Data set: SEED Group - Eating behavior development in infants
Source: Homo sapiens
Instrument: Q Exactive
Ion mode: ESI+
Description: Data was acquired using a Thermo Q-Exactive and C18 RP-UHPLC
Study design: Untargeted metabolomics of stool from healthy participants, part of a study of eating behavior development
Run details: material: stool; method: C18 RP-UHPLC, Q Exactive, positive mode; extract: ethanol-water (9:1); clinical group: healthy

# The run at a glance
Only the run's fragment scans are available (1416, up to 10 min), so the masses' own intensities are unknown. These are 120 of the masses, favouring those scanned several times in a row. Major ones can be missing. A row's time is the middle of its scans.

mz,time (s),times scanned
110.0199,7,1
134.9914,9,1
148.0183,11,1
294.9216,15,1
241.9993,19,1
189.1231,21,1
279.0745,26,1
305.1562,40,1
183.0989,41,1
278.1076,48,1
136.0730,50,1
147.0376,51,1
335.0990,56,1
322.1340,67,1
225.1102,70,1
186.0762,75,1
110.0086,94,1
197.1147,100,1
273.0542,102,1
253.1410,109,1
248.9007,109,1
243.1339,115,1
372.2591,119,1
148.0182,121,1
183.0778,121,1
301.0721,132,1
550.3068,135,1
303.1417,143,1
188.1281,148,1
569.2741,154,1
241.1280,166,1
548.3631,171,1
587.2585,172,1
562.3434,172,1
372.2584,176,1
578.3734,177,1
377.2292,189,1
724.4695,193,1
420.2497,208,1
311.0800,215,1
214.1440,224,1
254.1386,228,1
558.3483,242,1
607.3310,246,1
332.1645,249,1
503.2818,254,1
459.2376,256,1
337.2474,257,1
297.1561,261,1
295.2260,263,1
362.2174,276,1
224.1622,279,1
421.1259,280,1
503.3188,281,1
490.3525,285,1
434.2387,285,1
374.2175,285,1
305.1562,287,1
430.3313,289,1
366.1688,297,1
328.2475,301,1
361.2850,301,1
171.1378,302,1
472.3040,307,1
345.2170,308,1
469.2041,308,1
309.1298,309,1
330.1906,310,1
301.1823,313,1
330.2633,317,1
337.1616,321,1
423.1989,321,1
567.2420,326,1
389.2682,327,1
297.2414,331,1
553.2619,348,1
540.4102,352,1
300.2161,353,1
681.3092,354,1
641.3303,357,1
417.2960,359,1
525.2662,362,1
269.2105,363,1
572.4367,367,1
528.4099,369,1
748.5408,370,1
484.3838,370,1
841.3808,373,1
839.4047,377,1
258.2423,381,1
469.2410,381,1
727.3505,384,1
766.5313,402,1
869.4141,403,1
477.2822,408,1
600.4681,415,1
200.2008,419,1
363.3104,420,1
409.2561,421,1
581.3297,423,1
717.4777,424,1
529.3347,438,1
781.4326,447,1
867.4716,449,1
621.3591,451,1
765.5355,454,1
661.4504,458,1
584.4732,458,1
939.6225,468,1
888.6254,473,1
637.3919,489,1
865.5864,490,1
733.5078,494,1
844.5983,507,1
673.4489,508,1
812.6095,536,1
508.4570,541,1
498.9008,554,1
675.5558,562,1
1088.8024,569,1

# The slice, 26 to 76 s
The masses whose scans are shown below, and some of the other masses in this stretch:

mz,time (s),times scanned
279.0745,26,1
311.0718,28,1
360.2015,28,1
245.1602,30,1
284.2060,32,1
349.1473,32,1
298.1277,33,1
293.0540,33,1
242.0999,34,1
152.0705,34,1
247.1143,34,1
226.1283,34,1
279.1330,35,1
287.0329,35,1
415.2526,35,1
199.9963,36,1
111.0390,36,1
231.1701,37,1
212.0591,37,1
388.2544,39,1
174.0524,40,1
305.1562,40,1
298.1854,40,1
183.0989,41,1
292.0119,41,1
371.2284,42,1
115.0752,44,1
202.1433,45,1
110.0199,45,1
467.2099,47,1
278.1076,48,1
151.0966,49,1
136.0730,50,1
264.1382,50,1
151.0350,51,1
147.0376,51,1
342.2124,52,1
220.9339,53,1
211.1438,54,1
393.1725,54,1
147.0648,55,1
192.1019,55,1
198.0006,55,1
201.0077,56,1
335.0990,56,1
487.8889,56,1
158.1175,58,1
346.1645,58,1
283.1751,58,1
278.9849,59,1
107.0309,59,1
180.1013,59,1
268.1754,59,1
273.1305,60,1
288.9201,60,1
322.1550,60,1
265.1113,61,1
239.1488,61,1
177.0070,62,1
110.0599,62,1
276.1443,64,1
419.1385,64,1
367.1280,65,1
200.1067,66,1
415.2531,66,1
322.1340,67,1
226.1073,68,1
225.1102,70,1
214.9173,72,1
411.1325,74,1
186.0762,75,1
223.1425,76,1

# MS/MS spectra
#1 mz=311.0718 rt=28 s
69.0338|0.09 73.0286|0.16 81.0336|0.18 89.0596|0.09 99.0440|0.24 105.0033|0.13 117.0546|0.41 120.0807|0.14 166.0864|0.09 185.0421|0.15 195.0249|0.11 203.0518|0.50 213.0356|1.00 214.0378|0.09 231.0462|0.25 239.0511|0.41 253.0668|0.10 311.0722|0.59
Formula C9H14N2O10 ([M+H]+), rings plus double bonds: 4. No structure assigned.
Peaks:
- 311.0722 = precursor
- 253.0668 = C7H13N2O8+ (C2H2O2 lost)
- 239.0511 = C6H11N2O8+ (C3H4O2 lost)
- 231.0462 = C4H11N2O9+ (C5H4O lost)
- 213.0356 = C4H9N2O8+ (C5H6O2 lost)
- 203.0518 = C3H11N2O8+
- 195.0249 = C4H7N2O7+
- 117.0546 = C5H9O3+
- 99.0440 = C5H7O2+
- 89.0596 = C4H9O2+
- 81.0336 = C5H5O+
- 73.0286 = C3H5O2+
- 69.0338 = C4H5O+

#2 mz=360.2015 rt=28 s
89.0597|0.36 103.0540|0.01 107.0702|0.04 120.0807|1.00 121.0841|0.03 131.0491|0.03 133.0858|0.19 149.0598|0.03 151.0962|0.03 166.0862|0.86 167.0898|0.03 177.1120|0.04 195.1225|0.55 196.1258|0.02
The ion is best explained as C17H30NO7+.
Peaks:
- 195.1225 = C8H19O5+
- 166.0862 = C9H12NO2+
- 107.0702 = C4H11O3+
- 89.0597 = C4H9O2+

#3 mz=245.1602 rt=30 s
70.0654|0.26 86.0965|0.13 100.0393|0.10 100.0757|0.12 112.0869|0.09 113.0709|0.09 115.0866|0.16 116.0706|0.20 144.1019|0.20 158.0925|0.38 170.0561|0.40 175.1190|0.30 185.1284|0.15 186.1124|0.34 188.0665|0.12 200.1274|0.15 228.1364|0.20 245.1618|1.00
Tentatively C4:0 N-Acyl Arginine, CCCC(=O)NC(CCCNC(=N)N)C(=O)O or a related isomer (C10H20N4O3, [M+H]+). This structure is predicted, not taken from a compound database. Class: Carboxylic acids and derivatives.
Peaks:
- 245.1618 = precursor
- 186.1124 = C9H16NO3+ (CH5N3 lost)
- 185.1284 = C9H17N2O2+ (CH4N2O lost)
- 175.1190 = C6H15N4O2+ (C4H6O lost)
- 158.0925 = C6H12N3O2+ (C4H9NO lost)
- 144.1019 = C7H14NO2+
- 116.0706 = C5H10NO2+
- 115.0866 = C5H11N2O+
- 113.0709 = C5H9N2O+
- 112.0869 = C5H10N3+
- 100.0757 = C5H10NO+
- 100.0393 = C4H6NO2+
- 86.0965 = C5H12N+
- 70.0654 = C4H8N+

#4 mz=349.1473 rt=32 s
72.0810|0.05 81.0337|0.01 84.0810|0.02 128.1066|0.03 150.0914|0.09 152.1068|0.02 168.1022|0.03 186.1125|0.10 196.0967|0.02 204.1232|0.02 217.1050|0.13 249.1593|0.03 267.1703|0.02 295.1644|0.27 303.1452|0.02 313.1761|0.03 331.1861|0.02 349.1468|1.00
Losses from the precursor: C5H8O4 to 217.1050. Low-mass fragments fit 150.0914 C9H12NO+, 84.0810 C5H10N+, 81.0337 C5H5O+, 72.0810 C4H10N+.

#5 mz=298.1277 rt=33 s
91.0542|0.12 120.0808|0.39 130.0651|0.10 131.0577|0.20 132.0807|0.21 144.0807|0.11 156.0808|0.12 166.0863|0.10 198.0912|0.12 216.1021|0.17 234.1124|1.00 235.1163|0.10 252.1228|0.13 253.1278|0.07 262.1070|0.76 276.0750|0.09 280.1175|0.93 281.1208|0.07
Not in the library, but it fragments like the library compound (O=CC(NC(Cc1ccccc1)C(=O)O)C(O)C(O)C(O)CO) offset by -30.0106 = -CH2O. So [M+H]+ of C14H19NO6. The formula is firmer than the structure.
Peaks:
- 280.1175 = C14H18NO5+ (H2O lost)
- 262.1070 = C14H16NO4+ (2 H2O lost)
- 252.1228 = C13H18NO4+ (CH2O2 lost)
- 234.1124 = C13H16NO3+ (CH2O2 + H2O lost)
- 216.1021 = C13H14NO2+
- 198.0912 = C13H12NO+
- 166.0863 = C9H12NO2+
- 156.0808 = C11H10N+
- 144.0807 = C10H10N+
- 132.0807 = C9H10N+
- 130.0651 = C9H8N+
- 120.0808 = C8H10N+
- 91.0542 = C7H7+

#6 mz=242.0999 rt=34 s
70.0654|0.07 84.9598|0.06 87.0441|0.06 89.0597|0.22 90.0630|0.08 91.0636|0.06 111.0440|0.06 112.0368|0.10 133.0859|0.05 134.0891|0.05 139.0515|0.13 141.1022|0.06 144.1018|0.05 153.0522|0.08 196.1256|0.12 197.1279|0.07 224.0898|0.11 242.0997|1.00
Ion C9H17NNaO5+, likely [M+Na]+ of C9H17NO5; structure open.
Peaks:
- 242.0997 = precursor
- 224.0898 = C9H15NNaO4+ (H2O lost)
- 153.0522 = C6H10NaO3+ (C3H7NO2 lost)
- 144.1018 = C7H14NO2+ (C2H3NaO3 lost)
- 112.0368 = C3H7NNaO2+
- 111.0440 = C6H7O2+
- 89.0597 = C4H9O2+
- 87.0441 = C4H7O2+
- 70.0654 = C4H8N+
Possible structures for C9H17NO5 [M+Na]+ (probability):
- pantothenic acid, CC(C)(CO)C(O)C(=O)NCCC(=O)O (28%)
- other (72%)

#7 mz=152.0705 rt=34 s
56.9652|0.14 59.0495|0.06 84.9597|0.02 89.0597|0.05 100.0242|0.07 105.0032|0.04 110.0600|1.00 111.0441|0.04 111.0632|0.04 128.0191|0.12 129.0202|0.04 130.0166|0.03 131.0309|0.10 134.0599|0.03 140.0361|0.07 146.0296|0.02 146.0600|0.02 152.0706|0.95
[M+H]+ of C8H9NO2: Acetaminophen, CC(=O)Nc1ccc(O)cc1. Class: Phenols.
Peaks:
- 152.0706 = precursor
- 110.0600 = C6H8NO+ (C2H2O lost)
- 59.0495 = C3H7O+ (C5H3NO lost)
Possible structures for C8H9NO2 [M+H]+ (probability):
- Acetaminophen, CC(=O)Nc1ccc(O)cc1 (91%)
- other (9%)

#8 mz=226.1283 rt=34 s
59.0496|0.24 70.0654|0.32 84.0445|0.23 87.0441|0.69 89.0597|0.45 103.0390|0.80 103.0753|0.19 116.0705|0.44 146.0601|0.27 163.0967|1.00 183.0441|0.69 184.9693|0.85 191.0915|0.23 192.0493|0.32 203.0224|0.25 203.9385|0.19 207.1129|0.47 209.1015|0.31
The ion is C8H20NO6+.
Peaks:
- 209.1015 = C8H17O6+ (NH3 lost)
- 191.0915 = C8H15O5+ (H2O + NH3 lost)
- 163.0967 = C7H15O4+ (CH5NO2 lost)
- 103.0753 = C5H11O2+
- 103.0390 = C4H7O3+
- 89.0597 = C4H9O2+
- 87.0441 = C4H7O2+
- 59.0496 = C3H7O+

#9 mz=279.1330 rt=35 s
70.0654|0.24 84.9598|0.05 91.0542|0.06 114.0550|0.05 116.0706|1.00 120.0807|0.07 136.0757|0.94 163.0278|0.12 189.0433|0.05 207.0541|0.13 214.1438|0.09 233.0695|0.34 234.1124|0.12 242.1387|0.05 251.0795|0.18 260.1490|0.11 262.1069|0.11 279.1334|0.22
Likely tyrosyl-proline, NC(Cc1ccc(O)cc1)C(=O)N1CCCC1C(=O)O or a close isomer (C14H18N2O4, [M+H]+).
Peaks:
- 279.1334 = precursor
- 262.1069 = C14H16NO4+ (NH3 lost)
- 234.1124 = C13H16NO3+ (CH3NO lost)
- 136.0757 = C8H10NO+
- 120.0807 = C8H10N+
- 116.0706 = C5H10NO2+
- 114.0550 = C5H8NO2+
- 91.0542 = C7H7+
- 70.0654 = C4H8N+

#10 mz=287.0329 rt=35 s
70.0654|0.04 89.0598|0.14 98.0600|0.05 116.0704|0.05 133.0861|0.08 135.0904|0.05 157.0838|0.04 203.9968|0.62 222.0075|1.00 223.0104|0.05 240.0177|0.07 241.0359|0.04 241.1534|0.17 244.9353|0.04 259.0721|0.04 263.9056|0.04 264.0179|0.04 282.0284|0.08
Low-mass fragments fit 98.0600 C5H8NO+, 89.0598 C4H9O2+. Formula candidates: C10H11N2O6S+, score 0.42.

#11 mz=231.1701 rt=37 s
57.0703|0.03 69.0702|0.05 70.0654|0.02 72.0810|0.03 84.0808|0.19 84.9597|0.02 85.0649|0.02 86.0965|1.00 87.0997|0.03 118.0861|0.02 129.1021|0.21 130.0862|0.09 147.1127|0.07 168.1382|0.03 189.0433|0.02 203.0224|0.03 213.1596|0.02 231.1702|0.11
Ion C11H23N2O3+, likely [M+H]+ of C11H22N2O3; structure open. Class: Carboxylic acids and derivatives.
Peaks:
- 231.1702 = precursor
- 147.1127 = C6H15N2O2+ (C5H8O lost)
- 130.0862 = C6H12NO2+
- 129.1021 = C6H13N2O+
- 86.0965 = C5H12N+
- 84.0808 = C5H10N+
- 69.0702 = C5H9+

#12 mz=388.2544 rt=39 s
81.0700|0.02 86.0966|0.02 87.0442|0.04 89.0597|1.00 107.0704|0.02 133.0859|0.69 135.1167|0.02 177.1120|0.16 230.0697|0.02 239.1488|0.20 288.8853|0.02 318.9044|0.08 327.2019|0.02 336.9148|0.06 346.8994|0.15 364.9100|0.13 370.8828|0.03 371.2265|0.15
Likely Octaethylene glycol, OCCOCCOCCOCCOCCOCCOCCOCCO (C16H34O9, [M+NH4]+). Class: Organooxygen compounds.
Peaks:
- 371.2265 = C16H35O9+ (NH3 lost)
- 239.1488 = C10H23O6+ (*OCCOCCOCCOCCOCCO)
- 177.1120 = C8H17O4+ (*CCOCCOCCOCCO)
- 89.0597 = C4H9O2+ (*CCOCCO)
Possible structures for C16H34O9 [M+NH4]+ (probability):
- Octaethylene glycol, OCCOCCOCCOCCOCCOCCOCCOCCO (86%)
- other (14%)

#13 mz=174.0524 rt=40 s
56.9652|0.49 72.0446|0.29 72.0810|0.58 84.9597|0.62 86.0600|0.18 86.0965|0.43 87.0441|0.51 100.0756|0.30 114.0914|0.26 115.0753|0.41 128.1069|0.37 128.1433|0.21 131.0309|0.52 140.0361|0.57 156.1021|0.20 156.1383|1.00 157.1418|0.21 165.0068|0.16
The ion is C8H9NNaO2+. Another ion of the same compound would help confirm this. Much of the strong signal is not assigned to this ion.

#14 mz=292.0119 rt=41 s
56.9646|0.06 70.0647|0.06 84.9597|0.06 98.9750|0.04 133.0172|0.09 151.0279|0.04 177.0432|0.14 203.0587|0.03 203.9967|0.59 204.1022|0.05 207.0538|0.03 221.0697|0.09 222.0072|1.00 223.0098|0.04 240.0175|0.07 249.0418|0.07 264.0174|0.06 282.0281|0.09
Reads as metal adduct ion.

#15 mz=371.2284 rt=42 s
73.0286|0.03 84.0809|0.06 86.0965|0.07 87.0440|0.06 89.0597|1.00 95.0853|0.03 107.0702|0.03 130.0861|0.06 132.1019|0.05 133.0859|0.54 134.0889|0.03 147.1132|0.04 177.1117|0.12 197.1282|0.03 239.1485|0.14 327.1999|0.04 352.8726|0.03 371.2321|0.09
Appears at about the same time as scan 12, and together they fit one molecule, C16H34O9, as [M+NH4]+ there and [M+H]+ here. Likely Octaethylene glycol, OCCOCCOCCOCCOCCOCCOCCOCCO (C16H34O9, [M+H]+).
Peaks:
- 327.1999 = C14H31O8+ (C2H4O lost)
- 239.1485 = C10H23O6+ (*OCCOCCOCCOCCOCCO)
- 177.1117 = C8H17O4+ (*CCOCCOCCOCCO)
- 89.0597 = C4H9O2+ (*CCOCCO)
- 87.0440 = C4H7O2+
Possible structures for C16H34O9 [M+H]+ (probability):
- Octaethylene glycol, OCCOCCOCCOCCOCCOCCOCCOCCO (89%)
- other (11%)

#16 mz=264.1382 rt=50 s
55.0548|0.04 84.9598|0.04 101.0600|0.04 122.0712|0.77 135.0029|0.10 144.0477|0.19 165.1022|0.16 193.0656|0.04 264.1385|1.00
Low-mass fragments fit 101.0600 C5H9O2+, 55.0548 C4H7+.

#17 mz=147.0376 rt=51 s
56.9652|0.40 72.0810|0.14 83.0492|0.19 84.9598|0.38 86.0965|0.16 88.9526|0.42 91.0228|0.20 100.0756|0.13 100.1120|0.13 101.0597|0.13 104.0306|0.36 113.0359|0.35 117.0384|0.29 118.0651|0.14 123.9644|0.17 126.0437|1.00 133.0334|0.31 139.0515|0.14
Not annotated.

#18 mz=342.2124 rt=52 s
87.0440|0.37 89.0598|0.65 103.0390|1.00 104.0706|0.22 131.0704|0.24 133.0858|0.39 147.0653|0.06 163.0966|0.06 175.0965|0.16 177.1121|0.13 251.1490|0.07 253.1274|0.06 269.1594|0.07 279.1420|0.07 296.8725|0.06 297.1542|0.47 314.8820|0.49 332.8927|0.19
The ion is C14H32NO8+.
Peaks:
- 297.1542 = C12H25O8+ (C2H7N lost)
- 269.1594 = C11H25O7+ (C3H7NO lost)
- 253.1274 = C10H21O7+ (C4H11NO lost)
- 251.1490 = C11H23O6+ (C3H9NO2 lost)
- 177.1121 = C8H17O4+
- 175.0965 = C8H15O4+
- 163.0966 = C7H15O4+
- 147.0653 = C6H11O4+
- 131.0704 = C6H11O3+
- 103.0390 = C4H7O3+
- 89.0598 = C4H9O2+
- 87.0440 = C4H7O2+

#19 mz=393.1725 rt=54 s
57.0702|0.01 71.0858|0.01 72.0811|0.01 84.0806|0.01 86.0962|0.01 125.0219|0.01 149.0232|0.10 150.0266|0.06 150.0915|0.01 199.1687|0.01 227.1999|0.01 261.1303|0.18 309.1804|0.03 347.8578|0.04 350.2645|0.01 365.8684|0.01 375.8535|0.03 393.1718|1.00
Losses from the precursor: C5H8O4 to 261.1303. Low-mass fragments fit 150.0915 C9H12NO+, 72.0811 C4H10N+, 71.0858 C5H11+.

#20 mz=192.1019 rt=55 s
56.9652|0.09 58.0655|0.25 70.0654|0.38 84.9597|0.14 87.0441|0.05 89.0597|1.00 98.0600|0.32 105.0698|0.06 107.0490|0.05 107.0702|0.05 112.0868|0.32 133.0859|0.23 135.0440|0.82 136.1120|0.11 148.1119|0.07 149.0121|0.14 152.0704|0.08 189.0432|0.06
The ion is C11H14NO2+.
Peaks:
- 152.0704 = C8H10NO2+ (C3H4 lost)
- 148.1119 = C10H14N+ (CO2 lost)
- 136.1120 = C9H14N+ (C2O2 lost)
- 135.0440 = C8H7O2+ (C3H7N lost)
- 107.0490 = C7H7O+ (C4H7NO lost)
- 105.0698 = C8H9+ (C3H5NO2 lost)
- 98.0600 = C5H8NO+ (C6H6O lost)
- 87.0441 = C4H7O2+
- 70.0654 = C4H8N+
- 58.0655 = C3H8N+

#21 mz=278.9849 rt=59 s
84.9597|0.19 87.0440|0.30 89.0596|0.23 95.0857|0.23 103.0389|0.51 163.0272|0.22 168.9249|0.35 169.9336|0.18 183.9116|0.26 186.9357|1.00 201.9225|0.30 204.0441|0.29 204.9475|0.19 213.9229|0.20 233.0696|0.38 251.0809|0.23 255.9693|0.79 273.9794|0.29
Likely iron adduct ion: FeC5H11N4O4S+.

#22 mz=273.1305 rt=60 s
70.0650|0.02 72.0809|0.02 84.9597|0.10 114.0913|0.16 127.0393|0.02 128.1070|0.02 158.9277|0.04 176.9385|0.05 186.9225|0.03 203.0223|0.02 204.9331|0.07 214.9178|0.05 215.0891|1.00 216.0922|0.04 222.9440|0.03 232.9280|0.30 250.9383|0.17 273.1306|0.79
Ion formula probably C11H22NaO6+.
Peaks:
- 273.1306 = precursor
- 215.0891 = C8H16NaO5+ (C3H6O lost)

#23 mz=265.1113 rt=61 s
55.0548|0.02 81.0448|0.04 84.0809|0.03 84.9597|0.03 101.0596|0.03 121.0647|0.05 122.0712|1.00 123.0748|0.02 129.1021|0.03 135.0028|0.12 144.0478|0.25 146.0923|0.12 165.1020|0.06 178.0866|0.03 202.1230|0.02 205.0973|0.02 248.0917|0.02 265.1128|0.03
The ion is C12H17N4OS+. Class: Diazines.
Peaks:
- 265.1128 = precursor
- 165.1020 = C9H13N2O+
- 144.0478 = C6H10NOS+
- 122.0712 = C6H8N3+
- 121.0647 = C8H9O+
- 81.0448 = C4H5N2+

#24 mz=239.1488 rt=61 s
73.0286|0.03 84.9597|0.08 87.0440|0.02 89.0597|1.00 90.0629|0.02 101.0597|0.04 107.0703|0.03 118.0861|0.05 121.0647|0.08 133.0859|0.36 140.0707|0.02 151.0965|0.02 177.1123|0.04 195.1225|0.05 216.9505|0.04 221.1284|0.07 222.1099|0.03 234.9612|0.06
The ion is C10H23O6+. Class: Organooxygen compounds.
Peaks:
- 195.1225 = C8H19O5+ (C2H4O lost)
- 121.0647 = C8H9O+
- 101.0597 = C5H9O2+
- 89.0597 = C4H9O2+

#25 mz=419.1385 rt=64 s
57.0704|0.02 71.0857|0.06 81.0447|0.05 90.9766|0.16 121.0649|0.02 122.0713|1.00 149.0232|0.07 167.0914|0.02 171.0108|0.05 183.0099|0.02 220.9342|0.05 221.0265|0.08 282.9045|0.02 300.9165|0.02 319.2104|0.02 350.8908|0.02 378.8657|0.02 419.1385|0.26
Low-mass fragments fit 122.0713 C6H8N3+, 81.0447 C4H5N2+, 71.0857 C5H11+.

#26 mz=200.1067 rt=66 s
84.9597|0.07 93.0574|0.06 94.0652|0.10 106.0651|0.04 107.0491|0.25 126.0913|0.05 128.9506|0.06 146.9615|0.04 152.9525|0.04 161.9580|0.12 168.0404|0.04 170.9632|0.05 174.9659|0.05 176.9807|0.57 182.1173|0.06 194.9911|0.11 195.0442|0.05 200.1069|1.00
Ion formula probably C13H14NO+.

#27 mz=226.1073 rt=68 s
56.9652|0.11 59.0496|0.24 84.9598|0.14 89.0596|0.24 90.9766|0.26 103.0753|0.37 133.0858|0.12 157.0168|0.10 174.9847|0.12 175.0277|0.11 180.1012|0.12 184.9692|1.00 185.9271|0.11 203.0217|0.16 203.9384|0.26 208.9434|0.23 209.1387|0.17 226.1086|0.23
Ion formula probably C11H16NO4+. Much of the strong signal is not assigned to this ion.

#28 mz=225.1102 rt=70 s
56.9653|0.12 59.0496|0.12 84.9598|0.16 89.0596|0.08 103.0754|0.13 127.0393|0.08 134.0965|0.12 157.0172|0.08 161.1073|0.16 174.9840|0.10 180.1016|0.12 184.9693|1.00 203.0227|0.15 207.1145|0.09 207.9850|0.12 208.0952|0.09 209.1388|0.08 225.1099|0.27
Ion formula probably C10H18NaO4+. This spectrum alone may not be enough to confirm it. Much of the strong signal is not assigned to this ion.

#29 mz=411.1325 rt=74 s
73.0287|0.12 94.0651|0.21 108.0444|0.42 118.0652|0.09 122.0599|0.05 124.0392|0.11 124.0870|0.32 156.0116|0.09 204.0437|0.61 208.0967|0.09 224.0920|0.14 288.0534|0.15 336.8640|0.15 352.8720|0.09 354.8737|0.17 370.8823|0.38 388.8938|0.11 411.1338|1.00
Ion C17H23N4O6S+, likely [M+H]+ of C17H22N4O6S; structure open. Class: Benzene and substituted derivatives.
Peaks:
- 411.1338 = precursor
- 288.0534 = C11H14NO6S+
- 224.0920 = C11H14NO4+
- 208.0967 = C11H14NO3+
- 156.0116 = C6H6NO2S+
- 124.0870 = C6H10N3+
- 124.0392 = C6H6NO2+
- 122.0599 = C7H8NO+
- 118.0652 = C8H8N+
- 108.0444 = C6H6NO+
- 94.0651 = C6H8N+
- 73.0287 = C3H5O2+
Possible structures for C17H22N4O6S [M+H]+ (probability):
- Cc1cc(C)nc(NS(=O)(=O)c2ccc(NC3OCC(O)C(O)C3O)cc2)n1 (in silico) (20%)
- other (80%)

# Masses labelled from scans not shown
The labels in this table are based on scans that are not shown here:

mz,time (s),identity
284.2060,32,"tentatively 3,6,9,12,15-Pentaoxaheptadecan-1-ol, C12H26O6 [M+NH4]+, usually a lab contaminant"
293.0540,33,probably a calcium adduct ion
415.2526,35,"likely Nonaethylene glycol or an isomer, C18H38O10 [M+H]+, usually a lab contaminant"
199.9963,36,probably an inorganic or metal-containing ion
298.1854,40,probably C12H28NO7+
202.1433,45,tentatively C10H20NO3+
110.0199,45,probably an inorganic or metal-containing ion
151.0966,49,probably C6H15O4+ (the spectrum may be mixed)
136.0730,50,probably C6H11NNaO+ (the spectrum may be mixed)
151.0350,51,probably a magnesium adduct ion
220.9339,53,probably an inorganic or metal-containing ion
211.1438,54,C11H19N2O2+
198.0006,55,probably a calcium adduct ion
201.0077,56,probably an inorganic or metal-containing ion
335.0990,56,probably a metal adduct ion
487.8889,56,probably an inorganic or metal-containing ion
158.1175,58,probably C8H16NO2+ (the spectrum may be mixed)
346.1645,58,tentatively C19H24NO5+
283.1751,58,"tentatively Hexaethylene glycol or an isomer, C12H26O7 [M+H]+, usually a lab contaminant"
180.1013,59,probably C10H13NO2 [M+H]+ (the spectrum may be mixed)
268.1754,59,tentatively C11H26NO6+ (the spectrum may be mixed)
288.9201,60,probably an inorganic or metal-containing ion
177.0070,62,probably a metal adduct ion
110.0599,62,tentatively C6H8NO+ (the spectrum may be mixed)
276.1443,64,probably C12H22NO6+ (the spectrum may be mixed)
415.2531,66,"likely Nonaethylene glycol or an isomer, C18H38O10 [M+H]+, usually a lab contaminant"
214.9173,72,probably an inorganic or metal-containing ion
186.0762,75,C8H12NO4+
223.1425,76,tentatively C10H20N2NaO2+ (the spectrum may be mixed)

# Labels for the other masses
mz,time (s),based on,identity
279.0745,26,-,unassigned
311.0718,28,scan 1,probably C9H14N2O10 [M+H]+
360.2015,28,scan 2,C17H30NO7+
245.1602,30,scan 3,"tentatively C4:0 N-Acyl Arginine or an isomer, C10H20N4O3 [M+H]+"
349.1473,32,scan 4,unassigned
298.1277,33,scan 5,probably C14H19NO6 [M+H]+
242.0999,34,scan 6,probably C9H17NO5 [M+Na]+
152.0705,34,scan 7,"Acetaminophen, C8H9NO2 [M+H]+"
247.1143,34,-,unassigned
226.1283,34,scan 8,C8H20NO6+
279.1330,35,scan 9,"likely tyrosyl-proline or an isomer, C14H18N2O4 [M+H]+"
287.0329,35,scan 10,unassigned
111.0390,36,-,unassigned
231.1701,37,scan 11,probably C11H22N2O3 [M+H]+
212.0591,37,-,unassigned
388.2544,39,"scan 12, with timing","probably [M+NH4]+ of the molecule that gives 371.2284 (likely Octaethylene glycol), usually a lab contaminant"
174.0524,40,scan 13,probably C8H9NNaO2+ (the spectrum may be mixed)
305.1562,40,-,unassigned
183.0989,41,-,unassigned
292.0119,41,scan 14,probably a metal adduct ion
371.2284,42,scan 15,"likely Octaethylene glycol, C16H34O9 [M+H]+, usually a lab contaminant"
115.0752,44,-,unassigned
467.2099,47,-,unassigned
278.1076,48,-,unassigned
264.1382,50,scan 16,unassigned
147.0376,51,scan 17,unassigned
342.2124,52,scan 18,C14H32NO8+
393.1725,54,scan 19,unassigned
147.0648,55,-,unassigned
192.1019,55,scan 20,C11H14NO2+
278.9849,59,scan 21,probably an iron adduct ion
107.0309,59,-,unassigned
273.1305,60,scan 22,tentatively C11H22NaO6+
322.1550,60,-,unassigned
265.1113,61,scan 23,C12H17N4OS+
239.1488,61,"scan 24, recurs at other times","C10H23O6+ (perhaps background, or a peak's tail)"
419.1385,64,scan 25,unassigned
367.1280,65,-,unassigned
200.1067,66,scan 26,tentatively C13H14NO+
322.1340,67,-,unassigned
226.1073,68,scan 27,tentatively C11H16NO4+ (the spectrum may be mixed)
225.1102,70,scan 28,tentatively C10H18NaO4+ (the spectrum may be mixed)
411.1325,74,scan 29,probably C17H22N4O6S [M+H]+

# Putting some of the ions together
- At 42 s, 2 masses probably come from one molecule, likely Octaethylene glycol (C16H34O9), usually a lab contaminant: 371.2284 [M+H]+ and 388.2544 [M+NH4]+.